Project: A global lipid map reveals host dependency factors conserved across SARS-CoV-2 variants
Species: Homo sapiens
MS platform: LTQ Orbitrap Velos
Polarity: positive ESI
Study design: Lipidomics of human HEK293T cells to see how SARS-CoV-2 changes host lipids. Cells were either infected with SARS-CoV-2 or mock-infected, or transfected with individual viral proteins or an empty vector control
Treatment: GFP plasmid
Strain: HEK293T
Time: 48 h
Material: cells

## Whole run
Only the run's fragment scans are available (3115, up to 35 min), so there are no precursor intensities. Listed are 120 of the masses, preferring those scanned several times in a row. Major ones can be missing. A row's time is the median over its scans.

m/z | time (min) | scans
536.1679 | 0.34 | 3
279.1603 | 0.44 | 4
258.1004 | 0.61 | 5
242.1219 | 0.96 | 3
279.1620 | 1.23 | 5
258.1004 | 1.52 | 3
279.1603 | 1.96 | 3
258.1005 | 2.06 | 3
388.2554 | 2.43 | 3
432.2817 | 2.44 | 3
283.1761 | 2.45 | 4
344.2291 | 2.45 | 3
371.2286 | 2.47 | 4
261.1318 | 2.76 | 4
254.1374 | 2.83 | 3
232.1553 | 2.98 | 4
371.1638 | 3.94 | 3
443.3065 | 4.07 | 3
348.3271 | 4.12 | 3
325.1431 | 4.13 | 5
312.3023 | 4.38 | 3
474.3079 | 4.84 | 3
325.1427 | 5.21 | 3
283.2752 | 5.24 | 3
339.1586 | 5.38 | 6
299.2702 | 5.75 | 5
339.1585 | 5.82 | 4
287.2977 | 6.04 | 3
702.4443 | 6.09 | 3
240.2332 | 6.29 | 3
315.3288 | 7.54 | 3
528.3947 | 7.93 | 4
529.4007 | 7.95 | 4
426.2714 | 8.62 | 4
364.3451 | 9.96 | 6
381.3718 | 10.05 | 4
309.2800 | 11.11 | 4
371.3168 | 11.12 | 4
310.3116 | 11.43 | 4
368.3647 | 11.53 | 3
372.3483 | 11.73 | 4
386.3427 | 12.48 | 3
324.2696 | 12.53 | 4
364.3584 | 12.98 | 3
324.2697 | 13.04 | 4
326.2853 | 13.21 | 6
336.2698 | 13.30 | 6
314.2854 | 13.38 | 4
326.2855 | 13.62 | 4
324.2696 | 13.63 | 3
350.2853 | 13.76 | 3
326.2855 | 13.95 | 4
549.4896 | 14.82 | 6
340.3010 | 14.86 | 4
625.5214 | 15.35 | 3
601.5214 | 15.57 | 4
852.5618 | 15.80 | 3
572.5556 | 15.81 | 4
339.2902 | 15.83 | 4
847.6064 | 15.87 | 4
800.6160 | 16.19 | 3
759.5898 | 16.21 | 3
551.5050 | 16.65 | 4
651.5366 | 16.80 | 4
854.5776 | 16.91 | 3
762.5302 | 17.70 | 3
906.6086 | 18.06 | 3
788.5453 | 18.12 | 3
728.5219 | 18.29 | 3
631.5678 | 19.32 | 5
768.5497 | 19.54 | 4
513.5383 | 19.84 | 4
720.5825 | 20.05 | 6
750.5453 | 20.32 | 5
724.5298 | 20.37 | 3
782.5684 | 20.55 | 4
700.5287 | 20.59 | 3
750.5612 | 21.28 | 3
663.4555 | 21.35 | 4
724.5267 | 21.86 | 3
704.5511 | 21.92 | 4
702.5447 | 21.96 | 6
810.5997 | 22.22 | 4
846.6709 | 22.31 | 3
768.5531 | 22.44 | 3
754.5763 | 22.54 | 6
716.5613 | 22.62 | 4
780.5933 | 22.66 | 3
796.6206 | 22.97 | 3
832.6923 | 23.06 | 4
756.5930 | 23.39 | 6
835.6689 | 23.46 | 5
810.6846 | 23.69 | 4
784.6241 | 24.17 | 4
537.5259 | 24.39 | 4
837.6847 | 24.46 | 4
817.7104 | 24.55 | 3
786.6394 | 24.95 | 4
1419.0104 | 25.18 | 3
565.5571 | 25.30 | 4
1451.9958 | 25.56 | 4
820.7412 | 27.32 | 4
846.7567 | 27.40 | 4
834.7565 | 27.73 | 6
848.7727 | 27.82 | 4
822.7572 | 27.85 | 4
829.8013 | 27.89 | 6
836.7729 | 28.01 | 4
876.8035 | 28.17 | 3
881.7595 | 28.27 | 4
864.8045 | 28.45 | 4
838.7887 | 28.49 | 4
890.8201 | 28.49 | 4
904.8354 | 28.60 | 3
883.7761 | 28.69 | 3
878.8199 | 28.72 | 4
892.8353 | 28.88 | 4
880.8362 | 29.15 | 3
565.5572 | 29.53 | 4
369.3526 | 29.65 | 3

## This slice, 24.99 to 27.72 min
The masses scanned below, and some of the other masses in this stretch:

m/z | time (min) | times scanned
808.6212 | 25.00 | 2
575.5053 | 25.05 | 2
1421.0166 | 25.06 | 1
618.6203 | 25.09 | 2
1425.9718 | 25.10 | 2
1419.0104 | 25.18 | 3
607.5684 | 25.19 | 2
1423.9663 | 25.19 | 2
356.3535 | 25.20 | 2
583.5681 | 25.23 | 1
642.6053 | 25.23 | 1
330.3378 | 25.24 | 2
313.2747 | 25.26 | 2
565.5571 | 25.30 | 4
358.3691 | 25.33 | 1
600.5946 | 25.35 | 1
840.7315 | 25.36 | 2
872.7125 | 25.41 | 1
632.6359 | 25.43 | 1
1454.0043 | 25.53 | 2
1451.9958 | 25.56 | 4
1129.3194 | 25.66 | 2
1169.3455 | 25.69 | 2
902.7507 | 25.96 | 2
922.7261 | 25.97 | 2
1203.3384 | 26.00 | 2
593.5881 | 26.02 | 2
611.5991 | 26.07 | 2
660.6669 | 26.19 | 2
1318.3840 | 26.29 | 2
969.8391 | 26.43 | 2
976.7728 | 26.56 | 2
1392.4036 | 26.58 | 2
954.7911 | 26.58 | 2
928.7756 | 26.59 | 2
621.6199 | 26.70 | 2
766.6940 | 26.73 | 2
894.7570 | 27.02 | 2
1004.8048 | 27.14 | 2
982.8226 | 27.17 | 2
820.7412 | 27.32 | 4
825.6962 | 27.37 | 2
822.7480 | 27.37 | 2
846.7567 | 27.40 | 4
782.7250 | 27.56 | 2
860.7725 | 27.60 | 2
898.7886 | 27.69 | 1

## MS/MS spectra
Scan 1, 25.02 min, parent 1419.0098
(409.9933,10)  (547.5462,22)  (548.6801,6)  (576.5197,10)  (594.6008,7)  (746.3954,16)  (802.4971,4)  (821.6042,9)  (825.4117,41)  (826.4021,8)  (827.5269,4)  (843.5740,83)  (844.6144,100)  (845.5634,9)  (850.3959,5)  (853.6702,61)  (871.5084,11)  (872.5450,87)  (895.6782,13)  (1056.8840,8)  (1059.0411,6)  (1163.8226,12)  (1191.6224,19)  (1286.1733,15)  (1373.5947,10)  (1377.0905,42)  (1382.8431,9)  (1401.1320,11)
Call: Best ion formula, uncertain: C77H146NO17P2+. Some main peaks are unassigned, so the spectrum may be mixed.

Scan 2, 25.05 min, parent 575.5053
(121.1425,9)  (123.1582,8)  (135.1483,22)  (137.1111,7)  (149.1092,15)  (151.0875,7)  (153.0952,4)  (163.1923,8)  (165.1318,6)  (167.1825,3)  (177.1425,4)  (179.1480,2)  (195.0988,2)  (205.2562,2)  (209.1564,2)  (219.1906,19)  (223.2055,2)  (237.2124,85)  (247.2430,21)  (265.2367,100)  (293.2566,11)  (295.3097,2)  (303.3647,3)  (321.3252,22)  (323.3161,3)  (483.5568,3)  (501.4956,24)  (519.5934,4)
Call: Best ion formula, uncertain: C37H67O4+. A better scan would help confirm this. Some main peaks are unassigned, so the spectrum may be mixed.

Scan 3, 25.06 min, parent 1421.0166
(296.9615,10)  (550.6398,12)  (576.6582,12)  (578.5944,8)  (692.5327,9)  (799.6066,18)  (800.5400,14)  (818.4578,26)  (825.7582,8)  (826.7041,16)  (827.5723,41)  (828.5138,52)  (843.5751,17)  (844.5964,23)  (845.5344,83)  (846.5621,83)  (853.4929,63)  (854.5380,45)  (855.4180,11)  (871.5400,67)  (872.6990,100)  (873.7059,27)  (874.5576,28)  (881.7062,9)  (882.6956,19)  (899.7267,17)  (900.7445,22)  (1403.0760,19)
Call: Best ion formula, uncertain: C77H146NO17P2+. What was isolated is the M+2 isotope of that ion.

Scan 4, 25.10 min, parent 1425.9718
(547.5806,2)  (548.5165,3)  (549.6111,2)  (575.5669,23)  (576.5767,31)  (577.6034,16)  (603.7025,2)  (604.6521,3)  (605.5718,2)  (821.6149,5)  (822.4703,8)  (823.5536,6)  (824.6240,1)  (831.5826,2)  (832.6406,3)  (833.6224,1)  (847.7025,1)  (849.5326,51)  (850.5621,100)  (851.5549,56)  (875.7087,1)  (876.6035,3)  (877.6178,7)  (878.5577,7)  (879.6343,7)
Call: Best ion formula, uncertain: C77H142NaO17P2+. What was isolated is the M+2 isotope of that ion.

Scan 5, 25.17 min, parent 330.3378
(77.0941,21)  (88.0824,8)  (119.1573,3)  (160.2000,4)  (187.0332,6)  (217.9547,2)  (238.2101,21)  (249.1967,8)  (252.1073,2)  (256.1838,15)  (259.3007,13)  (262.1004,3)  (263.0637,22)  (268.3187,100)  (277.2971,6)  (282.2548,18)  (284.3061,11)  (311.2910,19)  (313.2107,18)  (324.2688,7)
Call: Best ion formula, uncertain: C20H44NO2+.

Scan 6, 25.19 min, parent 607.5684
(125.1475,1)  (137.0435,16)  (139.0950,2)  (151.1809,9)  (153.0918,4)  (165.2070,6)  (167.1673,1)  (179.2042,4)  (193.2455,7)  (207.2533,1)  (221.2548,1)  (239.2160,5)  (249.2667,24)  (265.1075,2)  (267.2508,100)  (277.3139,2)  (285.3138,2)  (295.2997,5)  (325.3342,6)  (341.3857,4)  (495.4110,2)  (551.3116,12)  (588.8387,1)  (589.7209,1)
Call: Ion formula C39H75O4+; adduct and structure open. A better scan would help confirm this. Some main peaks are unassigned, so the spectrum may be mixed.

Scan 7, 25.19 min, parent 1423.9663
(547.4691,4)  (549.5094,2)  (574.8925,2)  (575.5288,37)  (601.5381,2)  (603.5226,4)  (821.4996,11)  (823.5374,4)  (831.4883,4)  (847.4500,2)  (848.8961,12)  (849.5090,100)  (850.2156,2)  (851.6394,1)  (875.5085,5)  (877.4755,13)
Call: Best ion formula, uncertain: C77H142NaO17P2+. A better scan would help confirm this. Some main peaks are unassigned, so the spectrum may be mixed.

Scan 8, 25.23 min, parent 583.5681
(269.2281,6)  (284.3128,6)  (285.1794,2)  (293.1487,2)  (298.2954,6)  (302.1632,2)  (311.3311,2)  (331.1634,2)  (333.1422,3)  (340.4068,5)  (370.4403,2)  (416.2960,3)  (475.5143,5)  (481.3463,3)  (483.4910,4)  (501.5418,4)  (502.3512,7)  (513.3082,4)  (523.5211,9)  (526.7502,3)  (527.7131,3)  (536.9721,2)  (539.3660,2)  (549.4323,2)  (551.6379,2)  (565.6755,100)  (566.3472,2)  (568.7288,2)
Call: Best ion formula, uncertain: C37H75O4+. A better scan would help confirm this. Some main peaks are unassigned, so the spectrum may be mixed.

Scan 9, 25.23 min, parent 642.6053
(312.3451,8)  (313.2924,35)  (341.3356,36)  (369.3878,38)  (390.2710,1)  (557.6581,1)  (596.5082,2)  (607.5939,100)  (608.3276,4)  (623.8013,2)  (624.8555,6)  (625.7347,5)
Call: Ion formula C39H80NO5+; adduct and structure open.

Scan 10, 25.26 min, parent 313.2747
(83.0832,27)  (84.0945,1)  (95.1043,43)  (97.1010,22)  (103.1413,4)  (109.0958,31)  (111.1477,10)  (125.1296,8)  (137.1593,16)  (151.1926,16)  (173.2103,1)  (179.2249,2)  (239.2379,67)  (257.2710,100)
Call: Best ion formula, uncertain: C19H37O3+. Some main peaks are unassigned, so the spectrum may be mixed.

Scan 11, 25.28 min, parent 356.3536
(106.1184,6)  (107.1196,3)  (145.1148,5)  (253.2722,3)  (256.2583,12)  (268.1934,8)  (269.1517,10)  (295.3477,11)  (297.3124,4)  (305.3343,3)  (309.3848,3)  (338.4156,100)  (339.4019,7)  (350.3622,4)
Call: Best ion formula, uncertain: C22H46NO2+. Some main peaks are unassigned, so the spectrum may be mixed.

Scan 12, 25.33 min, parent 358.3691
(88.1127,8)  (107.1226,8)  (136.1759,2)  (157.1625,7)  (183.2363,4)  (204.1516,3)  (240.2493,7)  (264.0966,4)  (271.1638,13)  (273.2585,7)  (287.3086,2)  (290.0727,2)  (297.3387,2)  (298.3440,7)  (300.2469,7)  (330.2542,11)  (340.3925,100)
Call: Best ion formula, uncertain: C22H48NO2+.

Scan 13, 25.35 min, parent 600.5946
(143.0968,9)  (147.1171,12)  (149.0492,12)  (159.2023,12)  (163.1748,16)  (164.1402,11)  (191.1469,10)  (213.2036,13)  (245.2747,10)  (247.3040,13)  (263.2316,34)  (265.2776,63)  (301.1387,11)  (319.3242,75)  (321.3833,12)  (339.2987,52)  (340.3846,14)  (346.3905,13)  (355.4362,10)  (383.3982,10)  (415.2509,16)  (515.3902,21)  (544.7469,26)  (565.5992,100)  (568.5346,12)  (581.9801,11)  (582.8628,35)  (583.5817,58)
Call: Best ion formula, uncertain: C37H78NO4+.

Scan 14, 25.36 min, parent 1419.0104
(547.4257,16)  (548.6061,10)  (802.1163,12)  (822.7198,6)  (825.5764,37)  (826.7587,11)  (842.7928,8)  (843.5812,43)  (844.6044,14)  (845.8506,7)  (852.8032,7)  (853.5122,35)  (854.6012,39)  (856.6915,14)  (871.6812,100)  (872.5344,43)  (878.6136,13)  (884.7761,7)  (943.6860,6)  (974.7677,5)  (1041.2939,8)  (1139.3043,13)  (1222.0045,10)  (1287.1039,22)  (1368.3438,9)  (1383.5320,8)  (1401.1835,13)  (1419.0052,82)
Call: Best ion formula, uncertain: C77H146NO17P2+. Some main peaks are unassigned, so the spectrum may be mixed.

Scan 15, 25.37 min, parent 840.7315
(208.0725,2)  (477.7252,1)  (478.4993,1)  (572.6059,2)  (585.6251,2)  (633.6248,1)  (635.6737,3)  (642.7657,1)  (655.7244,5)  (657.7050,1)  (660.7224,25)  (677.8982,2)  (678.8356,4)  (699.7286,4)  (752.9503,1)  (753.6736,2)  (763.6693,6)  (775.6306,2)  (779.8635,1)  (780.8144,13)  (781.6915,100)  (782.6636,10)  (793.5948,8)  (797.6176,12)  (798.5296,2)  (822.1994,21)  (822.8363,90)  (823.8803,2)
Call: Best ion formula, uncertain: C50H98NO8+.

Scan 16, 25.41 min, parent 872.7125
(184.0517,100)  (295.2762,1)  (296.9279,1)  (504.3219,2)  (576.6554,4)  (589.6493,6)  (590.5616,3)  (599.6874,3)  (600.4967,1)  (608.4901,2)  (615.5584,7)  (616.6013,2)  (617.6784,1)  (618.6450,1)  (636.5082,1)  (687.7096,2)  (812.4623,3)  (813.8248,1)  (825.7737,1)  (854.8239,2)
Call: Ion formula C50H99NO8P+; adduct and structure open. A better scan would help confirm this. Confidence 0.98.
Peak formulas, by exact mass: m/z 184.0517 C12H8O2+•

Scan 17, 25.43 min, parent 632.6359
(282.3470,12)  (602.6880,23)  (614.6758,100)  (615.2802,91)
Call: Best ion formula, uncertain: C42H82NO2+. A better scan would help confirm this. Some main peaks are unassigned, so the spectrum may be mixed.

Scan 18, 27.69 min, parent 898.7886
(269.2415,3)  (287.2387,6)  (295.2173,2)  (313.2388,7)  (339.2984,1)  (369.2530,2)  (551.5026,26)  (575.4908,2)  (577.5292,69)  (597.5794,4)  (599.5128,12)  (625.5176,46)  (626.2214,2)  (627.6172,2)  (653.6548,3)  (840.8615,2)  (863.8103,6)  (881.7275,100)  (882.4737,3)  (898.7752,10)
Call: triacylglycerol; TG 54:5; C57H100O6; [M+NH4]+.
Peak formulas, by exact mass: m/z 287.2387 C20H31O+ | m/z 313.2388 C18H33O4+

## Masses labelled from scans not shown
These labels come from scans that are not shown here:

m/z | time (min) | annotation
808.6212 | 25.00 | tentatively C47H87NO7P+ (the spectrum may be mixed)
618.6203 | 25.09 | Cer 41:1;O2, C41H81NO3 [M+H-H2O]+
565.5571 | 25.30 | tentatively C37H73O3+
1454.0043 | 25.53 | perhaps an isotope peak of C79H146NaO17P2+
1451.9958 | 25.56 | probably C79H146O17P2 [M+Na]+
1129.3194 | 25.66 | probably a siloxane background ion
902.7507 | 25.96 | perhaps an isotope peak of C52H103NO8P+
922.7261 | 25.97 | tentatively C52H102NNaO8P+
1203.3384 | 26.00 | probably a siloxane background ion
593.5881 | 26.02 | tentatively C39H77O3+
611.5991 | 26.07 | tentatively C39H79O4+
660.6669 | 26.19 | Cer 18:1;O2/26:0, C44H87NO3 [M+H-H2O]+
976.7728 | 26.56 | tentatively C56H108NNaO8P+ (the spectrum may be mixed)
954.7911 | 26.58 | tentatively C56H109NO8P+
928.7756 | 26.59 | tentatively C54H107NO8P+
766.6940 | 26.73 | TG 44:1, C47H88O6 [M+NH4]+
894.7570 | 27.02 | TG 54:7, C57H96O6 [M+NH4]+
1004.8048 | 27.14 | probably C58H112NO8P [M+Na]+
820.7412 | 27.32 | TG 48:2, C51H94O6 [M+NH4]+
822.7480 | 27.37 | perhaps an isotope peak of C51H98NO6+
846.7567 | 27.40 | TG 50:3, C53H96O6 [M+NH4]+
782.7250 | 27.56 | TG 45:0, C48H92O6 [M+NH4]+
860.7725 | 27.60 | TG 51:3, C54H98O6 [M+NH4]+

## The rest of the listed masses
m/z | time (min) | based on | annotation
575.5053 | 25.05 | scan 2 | tentatively C37H67O4+ (the spectrum may be mixed)
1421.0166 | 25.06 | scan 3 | perhaps an isotope peak of C77H146NO17P2+
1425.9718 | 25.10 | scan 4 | perhaps an isotope peak of C77H142NaO17P2+
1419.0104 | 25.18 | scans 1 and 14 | tentatively C77H146NO17P2+ (the spectrum may be mixed)
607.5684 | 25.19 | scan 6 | probably C39H75O4+ (the spectrum may be mixed)
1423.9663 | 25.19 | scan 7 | tentatively C77H142NaO17P2+ (the spectrum may be mixed)
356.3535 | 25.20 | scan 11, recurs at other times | tentatively C22H46NO2+ (the spectrum may be mixed) (perhaps background, or a peak's tail)
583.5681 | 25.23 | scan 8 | tentatively C37H75O4+ (the spectrum may be mixed)
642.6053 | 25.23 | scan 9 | probably C39H80NO5+
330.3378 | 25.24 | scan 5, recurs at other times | tentatively C20H44NO2+ (perhaps background, or a peak's tail)
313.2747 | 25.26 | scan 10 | tentatively C19H37O3+ (the spectrum may be mixed)
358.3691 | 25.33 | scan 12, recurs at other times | tentatively C22H48NO2+ (perhaps background, or a peak's tail)
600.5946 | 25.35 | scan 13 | tentatively C37H78NO4+
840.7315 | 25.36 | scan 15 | tentatively C50H98NO8+
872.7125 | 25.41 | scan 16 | probably C50H99NO8P+
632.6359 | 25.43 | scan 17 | tentatively C42H82NO2+ (the spectrum may be mixed)
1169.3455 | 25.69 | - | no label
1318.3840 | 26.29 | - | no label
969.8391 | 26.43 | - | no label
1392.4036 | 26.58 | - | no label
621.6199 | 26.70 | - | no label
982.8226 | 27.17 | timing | probably [M+H]+ of the molecule that gives 1004.8048 (C58H112NO8P)
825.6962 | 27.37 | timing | probably [M+Na]+ of the molecule that gives 820.7412 (TG 48:2)
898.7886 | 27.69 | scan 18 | TG 54:5, C57H100O6 [M+NH4]+

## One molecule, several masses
- At 27.14 min, 2 masses probably come from one molecule, C58H112NO8P: 1004.8048 [M+Na]+ and 982.8226 [M+H]+.
- At 27.32 min, 2 masses probably come from one molecule, TG 48:2 (C51H94O6): 820.7412 [M+NH4]+ and 825.6962 [M+Na]+.